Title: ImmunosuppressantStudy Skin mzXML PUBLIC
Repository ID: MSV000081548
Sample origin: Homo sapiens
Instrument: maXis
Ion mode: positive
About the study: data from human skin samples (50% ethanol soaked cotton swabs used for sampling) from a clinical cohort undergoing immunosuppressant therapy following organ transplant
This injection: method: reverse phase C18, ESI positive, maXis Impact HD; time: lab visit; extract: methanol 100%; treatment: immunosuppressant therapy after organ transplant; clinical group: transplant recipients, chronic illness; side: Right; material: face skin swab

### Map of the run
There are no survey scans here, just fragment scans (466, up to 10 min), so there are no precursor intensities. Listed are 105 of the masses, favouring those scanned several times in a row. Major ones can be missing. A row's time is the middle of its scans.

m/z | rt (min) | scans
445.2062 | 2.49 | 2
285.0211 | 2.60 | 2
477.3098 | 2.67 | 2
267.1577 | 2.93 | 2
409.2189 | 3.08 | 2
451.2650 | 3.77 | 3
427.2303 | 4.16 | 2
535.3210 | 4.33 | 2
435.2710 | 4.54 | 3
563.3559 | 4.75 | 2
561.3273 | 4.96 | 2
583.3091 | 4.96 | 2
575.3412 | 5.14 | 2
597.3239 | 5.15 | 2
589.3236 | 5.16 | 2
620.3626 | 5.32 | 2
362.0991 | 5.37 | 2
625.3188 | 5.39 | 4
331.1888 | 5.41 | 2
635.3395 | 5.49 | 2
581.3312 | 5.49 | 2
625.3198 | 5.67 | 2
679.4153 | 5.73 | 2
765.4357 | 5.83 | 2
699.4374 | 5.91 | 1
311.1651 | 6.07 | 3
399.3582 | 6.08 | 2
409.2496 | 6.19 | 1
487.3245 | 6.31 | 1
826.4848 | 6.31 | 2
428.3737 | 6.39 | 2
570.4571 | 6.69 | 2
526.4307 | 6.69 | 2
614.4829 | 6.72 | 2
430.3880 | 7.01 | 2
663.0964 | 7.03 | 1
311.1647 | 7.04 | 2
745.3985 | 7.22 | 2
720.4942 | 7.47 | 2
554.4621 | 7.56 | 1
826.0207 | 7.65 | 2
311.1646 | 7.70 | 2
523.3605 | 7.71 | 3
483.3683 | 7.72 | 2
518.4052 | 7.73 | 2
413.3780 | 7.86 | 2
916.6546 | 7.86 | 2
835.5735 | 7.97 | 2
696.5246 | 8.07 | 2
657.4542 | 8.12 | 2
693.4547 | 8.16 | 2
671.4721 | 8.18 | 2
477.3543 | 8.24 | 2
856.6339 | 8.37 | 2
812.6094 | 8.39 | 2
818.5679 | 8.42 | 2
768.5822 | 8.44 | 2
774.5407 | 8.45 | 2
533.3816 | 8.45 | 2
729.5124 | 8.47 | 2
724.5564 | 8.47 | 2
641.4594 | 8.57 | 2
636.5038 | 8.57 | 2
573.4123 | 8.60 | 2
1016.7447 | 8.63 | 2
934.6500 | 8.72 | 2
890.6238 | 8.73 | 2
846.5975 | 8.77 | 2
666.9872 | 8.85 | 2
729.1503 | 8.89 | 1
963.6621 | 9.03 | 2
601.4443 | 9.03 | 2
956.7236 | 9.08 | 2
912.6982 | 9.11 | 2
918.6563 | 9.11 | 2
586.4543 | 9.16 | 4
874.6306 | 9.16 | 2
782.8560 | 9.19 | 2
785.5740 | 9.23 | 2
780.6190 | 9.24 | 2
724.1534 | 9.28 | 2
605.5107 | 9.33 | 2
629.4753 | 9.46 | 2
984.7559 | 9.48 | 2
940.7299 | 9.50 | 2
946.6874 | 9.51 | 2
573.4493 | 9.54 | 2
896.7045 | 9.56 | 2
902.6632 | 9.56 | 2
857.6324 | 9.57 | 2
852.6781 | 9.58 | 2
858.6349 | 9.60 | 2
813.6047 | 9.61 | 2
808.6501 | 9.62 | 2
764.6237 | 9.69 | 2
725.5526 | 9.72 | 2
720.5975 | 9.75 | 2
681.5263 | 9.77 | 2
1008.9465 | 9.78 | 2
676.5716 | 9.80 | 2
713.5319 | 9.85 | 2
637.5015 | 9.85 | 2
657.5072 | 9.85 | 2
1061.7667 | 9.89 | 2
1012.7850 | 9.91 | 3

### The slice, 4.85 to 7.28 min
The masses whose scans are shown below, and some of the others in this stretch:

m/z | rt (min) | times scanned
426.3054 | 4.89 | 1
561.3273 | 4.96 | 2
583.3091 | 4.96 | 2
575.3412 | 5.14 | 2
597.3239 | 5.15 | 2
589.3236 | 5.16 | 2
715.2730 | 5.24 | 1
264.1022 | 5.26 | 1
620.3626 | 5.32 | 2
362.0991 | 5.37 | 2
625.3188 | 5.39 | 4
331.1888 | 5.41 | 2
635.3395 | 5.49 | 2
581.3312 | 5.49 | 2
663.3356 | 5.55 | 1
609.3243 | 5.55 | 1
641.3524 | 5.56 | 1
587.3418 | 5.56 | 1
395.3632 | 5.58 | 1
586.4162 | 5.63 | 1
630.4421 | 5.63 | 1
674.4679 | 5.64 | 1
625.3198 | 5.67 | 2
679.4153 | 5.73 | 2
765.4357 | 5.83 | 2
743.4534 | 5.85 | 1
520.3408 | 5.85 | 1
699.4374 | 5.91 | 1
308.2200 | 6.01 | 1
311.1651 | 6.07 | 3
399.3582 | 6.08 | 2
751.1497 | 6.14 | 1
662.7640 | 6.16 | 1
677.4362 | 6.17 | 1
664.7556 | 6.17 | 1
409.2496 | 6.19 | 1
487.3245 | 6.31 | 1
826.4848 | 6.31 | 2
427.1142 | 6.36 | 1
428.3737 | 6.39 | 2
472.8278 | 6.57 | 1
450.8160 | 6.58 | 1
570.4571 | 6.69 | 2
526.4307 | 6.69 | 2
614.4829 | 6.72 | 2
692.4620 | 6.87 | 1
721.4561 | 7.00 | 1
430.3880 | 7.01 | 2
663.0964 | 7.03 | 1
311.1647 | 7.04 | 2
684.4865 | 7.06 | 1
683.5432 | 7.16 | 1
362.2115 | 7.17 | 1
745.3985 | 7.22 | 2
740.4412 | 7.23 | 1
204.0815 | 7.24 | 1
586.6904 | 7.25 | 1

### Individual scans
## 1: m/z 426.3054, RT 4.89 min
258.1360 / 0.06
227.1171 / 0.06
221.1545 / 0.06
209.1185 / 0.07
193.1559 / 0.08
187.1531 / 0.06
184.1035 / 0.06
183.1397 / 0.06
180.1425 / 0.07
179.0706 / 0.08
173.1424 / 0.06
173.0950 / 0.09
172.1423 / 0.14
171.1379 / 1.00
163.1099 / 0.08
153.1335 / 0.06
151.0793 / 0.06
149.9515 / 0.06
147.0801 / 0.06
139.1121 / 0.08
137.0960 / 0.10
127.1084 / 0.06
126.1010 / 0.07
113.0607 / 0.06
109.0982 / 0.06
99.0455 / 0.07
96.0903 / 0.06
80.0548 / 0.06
Small ions: 139.1121 C9H15O+, 113.0607 C6H9O2+. Formula: undetermined. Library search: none.

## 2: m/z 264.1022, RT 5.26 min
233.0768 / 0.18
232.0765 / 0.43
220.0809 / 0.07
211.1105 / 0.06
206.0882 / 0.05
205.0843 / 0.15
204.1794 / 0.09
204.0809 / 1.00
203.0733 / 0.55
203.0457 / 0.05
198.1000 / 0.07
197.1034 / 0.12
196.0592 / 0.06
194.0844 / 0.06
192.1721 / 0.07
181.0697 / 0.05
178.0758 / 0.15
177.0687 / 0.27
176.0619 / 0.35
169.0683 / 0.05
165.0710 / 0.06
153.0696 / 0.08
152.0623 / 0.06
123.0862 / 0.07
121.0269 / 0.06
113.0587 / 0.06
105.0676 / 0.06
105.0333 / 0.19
Losses from the precursor: CH4O to 232.0765, C2H4O2 to 204.0809. Ranked ion formulas (unconfirmed): C17H14NO2+ 0.92. If right, neutral C17H13NO2, [M+H]+. Under C17H14NO2+: assigned ions: 232.0765 C16H10NO+, 204.0809 C15H10N+, 153.0696 C12H9+, 105.0333 C7H5O+. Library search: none.

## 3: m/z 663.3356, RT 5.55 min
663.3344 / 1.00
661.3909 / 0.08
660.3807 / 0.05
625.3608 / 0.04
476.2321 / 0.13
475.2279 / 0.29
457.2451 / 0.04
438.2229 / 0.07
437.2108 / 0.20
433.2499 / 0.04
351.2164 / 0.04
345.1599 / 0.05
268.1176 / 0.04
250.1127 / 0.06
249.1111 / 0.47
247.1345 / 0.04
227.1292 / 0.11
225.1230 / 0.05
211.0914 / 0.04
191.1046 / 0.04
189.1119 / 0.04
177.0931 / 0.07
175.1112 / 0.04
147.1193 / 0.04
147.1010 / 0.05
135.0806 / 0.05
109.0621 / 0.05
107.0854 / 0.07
C33H52NaO12+; most likely C33H52O12 as [M+Na]+. No structure assigned. Another ion of the same compound would help confirm this. Estimated probability 0.80.

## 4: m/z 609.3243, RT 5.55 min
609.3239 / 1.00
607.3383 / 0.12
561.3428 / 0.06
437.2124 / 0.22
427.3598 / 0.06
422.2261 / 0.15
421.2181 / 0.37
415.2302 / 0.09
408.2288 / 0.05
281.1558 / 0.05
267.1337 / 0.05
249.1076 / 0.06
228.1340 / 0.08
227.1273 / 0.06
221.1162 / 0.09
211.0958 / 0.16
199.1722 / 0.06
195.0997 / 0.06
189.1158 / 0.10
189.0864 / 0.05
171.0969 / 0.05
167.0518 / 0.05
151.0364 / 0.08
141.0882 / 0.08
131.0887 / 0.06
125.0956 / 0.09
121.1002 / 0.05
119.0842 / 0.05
Ion formula probably C30H50NaO11+.

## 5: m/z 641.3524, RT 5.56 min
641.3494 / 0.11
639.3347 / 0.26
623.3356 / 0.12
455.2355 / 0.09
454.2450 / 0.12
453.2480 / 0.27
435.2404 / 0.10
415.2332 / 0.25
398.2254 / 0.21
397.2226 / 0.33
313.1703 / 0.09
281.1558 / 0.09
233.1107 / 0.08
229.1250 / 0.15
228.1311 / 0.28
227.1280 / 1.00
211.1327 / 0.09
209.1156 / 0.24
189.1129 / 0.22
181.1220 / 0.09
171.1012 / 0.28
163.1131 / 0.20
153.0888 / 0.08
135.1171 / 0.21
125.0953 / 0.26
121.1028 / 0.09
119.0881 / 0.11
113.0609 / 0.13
Elutes with scan 3, and the two masses fit one molecule, C33H52O12, as [M+Na]+ there and [M+H]+ here. The ion is then C33H53O12+.

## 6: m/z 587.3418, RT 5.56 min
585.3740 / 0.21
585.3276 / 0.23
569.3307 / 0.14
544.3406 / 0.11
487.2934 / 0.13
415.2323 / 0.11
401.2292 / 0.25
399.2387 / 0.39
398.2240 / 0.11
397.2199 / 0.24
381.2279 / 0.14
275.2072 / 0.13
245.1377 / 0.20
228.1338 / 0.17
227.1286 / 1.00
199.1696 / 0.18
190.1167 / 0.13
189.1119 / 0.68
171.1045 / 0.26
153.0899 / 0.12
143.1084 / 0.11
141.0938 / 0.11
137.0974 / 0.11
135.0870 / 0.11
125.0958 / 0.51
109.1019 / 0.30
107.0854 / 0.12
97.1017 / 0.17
Losses from the precursor: H2O to 569.3307. Ion formula probably C30H51O11+.

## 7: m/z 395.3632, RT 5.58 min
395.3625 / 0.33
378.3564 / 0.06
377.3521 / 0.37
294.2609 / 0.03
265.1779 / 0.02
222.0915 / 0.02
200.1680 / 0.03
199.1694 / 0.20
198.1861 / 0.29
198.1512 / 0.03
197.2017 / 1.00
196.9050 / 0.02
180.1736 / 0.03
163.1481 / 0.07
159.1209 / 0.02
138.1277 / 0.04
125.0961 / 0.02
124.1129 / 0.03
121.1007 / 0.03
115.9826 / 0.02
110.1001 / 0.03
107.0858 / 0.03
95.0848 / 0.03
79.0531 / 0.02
Losses from the precursor: H2O to 377.3521. Ion formula probably C24H47N2O2+. A better scan would help confirm this. Estimated probability 0.80.

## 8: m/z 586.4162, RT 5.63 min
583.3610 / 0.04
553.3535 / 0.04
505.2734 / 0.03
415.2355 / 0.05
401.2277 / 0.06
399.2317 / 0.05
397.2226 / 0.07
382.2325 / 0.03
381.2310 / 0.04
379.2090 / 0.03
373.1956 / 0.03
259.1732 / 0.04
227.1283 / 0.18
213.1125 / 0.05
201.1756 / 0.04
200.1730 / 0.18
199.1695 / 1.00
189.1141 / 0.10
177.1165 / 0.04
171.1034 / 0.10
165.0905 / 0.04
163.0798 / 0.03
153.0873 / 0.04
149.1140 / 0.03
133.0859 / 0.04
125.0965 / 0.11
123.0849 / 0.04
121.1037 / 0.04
[M+NH4]+ of C28H56O11, probably CCCCCCCCCC(=O)OCCOCCOCCOCCOCCOCCOCCOCCOCCO. Estimated probability 0.71.
Structure candidates for C28H56O11 [M+NH4]+, most likely first: 0.71 CCCCCCCCCC(=O)OCCOCCOCCOCCOCCOCCOCCOCCOCCO | 0.29 none of these

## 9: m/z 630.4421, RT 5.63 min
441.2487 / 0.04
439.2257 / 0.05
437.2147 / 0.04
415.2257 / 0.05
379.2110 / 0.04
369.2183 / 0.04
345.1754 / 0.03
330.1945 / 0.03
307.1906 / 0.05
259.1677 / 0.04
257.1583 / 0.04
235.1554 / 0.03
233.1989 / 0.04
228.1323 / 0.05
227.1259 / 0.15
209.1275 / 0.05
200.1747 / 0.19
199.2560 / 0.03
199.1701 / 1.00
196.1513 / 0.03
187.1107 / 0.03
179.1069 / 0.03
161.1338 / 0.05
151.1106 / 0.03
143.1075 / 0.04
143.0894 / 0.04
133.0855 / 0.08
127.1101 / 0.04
Ion formula probably C30H64NO12+. Estimated probability 0.53.

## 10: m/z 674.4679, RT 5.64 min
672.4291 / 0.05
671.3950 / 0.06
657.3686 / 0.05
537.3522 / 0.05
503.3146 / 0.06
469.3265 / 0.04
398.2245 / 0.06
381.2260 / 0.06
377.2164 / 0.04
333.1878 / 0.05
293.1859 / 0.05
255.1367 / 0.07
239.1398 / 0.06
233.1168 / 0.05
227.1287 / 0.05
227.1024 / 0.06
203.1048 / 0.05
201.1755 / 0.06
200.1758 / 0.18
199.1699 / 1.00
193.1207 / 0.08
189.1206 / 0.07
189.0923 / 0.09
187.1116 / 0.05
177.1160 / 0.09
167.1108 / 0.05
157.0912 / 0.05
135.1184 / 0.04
Ion formula probably C32H68NO13+. Estimated probability 0.55.
Structure candidates for C32H64O13 [M+NH4]+, most likely first: 0.14 CCCCCCCCCC(=O)OCCOCCOCCOCCOCCOCCOCCOCCOCCOCCOCCO | 0.86 none of these

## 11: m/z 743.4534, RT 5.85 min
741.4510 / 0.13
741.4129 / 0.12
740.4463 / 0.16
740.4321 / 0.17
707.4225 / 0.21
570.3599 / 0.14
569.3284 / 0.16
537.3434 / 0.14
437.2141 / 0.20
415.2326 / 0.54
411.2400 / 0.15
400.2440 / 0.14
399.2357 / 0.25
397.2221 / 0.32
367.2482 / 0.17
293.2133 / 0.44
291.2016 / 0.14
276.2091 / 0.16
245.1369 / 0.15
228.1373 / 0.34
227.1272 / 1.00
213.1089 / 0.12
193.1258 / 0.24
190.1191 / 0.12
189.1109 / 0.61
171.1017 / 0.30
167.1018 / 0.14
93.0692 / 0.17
Small ions: 93.0692 C7H9+. Formula: undetermined. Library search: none.

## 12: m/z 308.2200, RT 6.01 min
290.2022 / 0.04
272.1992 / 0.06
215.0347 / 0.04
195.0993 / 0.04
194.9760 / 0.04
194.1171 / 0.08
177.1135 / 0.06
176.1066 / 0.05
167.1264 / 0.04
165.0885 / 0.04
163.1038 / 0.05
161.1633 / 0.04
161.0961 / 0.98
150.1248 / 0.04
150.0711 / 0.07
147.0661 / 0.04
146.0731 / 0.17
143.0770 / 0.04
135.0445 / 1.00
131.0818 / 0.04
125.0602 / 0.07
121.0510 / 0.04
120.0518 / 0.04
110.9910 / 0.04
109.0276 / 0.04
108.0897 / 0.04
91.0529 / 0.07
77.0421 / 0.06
Ranked ion formulas (unconfirmed): C18H30NO3+ 0.33. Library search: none.

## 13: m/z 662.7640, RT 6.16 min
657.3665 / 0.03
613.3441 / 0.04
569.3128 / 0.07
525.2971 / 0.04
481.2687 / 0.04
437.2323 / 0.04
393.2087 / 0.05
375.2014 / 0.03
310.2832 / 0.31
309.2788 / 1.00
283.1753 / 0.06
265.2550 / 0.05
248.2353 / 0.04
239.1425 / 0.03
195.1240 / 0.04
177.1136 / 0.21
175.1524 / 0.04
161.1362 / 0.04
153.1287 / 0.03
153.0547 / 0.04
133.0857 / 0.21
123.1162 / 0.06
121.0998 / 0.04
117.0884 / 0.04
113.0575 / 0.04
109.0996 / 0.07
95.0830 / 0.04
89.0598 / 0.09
Small ions: 123.1162 C9H15+, 89.0598 C4H9O2+. Formula: undetermined. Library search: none.

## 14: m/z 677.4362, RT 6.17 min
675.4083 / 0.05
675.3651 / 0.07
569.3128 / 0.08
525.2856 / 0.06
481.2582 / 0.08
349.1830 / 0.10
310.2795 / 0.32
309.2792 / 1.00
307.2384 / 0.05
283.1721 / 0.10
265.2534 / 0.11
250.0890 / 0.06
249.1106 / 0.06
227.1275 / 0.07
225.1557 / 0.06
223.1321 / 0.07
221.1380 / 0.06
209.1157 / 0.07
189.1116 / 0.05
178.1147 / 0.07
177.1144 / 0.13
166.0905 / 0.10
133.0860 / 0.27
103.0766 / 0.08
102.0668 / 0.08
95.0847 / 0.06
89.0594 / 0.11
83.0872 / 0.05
Small ions: 89.0594 C4H9O2+. Formula: undetermined. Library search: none.

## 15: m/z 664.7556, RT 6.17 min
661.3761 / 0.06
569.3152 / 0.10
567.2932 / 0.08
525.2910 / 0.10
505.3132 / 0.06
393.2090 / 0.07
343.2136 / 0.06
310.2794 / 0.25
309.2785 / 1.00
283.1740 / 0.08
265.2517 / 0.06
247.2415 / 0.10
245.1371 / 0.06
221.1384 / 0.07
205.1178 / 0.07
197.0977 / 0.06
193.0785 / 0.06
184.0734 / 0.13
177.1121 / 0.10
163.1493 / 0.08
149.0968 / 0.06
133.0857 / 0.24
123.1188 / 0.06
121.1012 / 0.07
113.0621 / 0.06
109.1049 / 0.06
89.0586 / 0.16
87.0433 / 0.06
Small ions: 149.0968 C10H13O+, 121.1012 C9H13+, 87.0433 C4H7O2+. Formula: undetermined. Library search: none.

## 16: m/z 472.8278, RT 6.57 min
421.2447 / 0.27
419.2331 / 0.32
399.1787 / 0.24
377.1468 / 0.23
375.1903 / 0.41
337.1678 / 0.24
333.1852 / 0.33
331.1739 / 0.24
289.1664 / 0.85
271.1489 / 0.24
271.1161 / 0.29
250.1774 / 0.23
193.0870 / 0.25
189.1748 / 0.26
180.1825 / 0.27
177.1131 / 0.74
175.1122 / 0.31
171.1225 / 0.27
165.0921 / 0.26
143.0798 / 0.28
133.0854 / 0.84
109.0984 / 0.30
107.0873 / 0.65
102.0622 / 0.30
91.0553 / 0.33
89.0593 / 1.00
Small ions: 165.0921 C10H13O2+, 91.0553 C7H7+, 89.0593 C4H9O2+. Formula: undetermined. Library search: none.

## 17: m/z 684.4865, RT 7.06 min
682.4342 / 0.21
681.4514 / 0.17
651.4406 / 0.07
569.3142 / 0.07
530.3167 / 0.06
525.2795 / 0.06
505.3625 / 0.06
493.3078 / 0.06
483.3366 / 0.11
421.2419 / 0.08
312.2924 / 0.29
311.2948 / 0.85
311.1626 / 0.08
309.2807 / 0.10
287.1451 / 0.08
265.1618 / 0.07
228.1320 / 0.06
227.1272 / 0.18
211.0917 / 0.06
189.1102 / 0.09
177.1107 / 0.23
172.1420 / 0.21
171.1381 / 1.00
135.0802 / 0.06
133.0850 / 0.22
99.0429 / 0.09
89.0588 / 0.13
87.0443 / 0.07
Small ions: 89.0588 C4H9O2+, 87.0443 C4H7O2+. Formula: undetermined. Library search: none.

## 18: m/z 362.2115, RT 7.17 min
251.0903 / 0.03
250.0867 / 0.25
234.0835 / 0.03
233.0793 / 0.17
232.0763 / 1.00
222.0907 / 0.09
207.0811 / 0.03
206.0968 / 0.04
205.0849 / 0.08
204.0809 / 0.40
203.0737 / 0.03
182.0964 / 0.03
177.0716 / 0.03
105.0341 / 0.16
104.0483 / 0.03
Neutral formula C24H27NO2 ([M+H]+); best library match Octocrylene, SMILES CCCCC(CC)COC(=O)C(C#N)=C(c1ccccc1)c1ccccc1. Isomers are not excluded. Class: Benzenoids > Benzene and substituted derivatives.

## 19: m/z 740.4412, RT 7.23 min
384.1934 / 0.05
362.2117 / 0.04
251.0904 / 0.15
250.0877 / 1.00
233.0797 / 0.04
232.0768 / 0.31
Appears at about the same time as scan 18, and together they fit one molecule, C24H27NO2, as [M+H]+ there and [2M+NH4]+ here. That would make the ion C48H58N3O4+.

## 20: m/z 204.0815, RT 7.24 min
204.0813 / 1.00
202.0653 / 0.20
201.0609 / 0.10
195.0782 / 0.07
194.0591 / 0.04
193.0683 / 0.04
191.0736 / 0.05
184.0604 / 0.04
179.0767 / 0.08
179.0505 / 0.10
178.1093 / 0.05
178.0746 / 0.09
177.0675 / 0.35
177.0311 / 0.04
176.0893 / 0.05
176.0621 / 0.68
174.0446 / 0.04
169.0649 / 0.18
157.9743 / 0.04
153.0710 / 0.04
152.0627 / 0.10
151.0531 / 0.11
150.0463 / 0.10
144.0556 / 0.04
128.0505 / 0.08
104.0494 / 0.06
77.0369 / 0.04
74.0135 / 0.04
Formula: undetermined. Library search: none.

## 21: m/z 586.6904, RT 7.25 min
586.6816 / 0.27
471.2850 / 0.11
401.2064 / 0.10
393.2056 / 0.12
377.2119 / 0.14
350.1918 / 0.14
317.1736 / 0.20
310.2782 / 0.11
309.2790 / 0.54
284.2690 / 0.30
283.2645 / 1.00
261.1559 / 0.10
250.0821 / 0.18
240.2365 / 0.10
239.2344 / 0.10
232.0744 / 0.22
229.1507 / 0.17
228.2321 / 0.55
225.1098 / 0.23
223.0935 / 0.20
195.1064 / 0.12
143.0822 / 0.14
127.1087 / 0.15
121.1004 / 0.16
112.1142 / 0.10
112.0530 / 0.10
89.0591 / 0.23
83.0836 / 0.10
Small ions: 121.1004 C9H13+, 89.0591 C4H9O2+. Formula: undetermined. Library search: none.

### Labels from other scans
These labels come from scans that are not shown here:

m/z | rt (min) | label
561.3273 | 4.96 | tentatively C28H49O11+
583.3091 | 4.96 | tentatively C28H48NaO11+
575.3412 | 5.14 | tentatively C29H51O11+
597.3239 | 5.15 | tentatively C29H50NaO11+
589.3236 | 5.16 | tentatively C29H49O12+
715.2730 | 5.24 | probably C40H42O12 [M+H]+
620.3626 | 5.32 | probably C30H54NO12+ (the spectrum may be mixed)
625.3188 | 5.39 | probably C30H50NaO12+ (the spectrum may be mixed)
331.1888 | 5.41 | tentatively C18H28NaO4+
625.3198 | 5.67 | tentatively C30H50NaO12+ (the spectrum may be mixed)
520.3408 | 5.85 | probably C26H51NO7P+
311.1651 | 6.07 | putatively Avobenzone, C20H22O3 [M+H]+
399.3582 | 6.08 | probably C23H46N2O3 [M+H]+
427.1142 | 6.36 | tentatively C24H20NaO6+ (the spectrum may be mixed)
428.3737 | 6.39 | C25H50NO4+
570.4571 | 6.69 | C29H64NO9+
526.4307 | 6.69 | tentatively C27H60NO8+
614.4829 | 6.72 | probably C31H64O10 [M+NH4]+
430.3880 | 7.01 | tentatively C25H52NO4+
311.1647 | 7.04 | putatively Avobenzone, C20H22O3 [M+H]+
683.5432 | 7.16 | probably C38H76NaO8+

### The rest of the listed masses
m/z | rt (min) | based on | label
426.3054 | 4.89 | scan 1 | unlabelled
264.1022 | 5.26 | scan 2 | unlabelled
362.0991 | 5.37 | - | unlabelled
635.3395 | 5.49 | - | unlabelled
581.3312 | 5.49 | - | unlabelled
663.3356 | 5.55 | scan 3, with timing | probably [M+Na]+ of the molecule that gives 641.3524 (C33H52O12)
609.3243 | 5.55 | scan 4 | tentatively C30H50NaO11+
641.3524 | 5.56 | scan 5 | probably C33H52O12 [M+H]+
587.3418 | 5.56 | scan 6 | tentatively C30H51O11+
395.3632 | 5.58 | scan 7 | tentatively C24H47N2O2+
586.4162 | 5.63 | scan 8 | likely CCCCCCCCCC(=O)OCCOCCOCCOCCOCCOCCOCCOCCOCCO, C28H56O11 [M+NH4]+, usually a lab contaminant
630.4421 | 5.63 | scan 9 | tentatively C30H64NO12+
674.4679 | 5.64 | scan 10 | tentatively C32H68NO13+
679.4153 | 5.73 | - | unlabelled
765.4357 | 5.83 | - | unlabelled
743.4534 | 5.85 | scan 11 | unlabelled
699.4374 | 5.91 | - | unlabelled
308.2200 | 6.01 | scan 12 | unlabelled
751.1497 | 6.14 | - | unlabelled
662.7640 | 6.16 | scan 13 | unlabelled
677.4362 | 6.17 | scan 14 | unlabelled
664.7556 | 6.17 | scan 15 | unlabelled
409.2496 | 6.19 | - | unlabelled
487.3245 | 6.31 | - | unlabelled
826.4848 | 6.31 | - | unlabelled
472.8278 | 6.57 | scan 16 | unlabelled
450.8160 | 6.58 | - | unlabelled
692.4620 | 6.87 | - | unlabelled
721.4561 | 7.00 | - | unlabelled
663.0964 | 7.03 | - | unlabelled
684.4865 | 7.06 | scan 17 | unlabelled
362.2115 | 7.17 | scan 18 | putatively Octocrylene, C24H27NO2 [M+H]+, usually a lab contaminant
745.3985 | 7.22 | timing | probably [2M+Na]+ of the molecule that gives 362.2115 (putatively Octocrylene), usually a lab contaminant
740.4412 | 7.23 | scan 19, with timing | probably [2M+NH4]+ of the molecule that gives 362.2115 (putatively Octocrylene), usually a lab contaminant
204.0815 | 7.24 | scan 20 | unlabelled
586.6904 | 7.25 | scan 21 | unlabelled

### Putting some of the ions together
- At 5.56 min, 2 masses probably come from one molecule, C33H52O12: 641.3524 [M+H]+ and 663.3356 [M+Na]+.
- At 7.17 min, 3 masses probably come from one molecule, putatively Octocrylene (C24H27NO2), usually a lab contaminant: 362.2115 [M+H]+, 745.3985 [2M+Na]+ and 740.4412 [2M+NH4]+.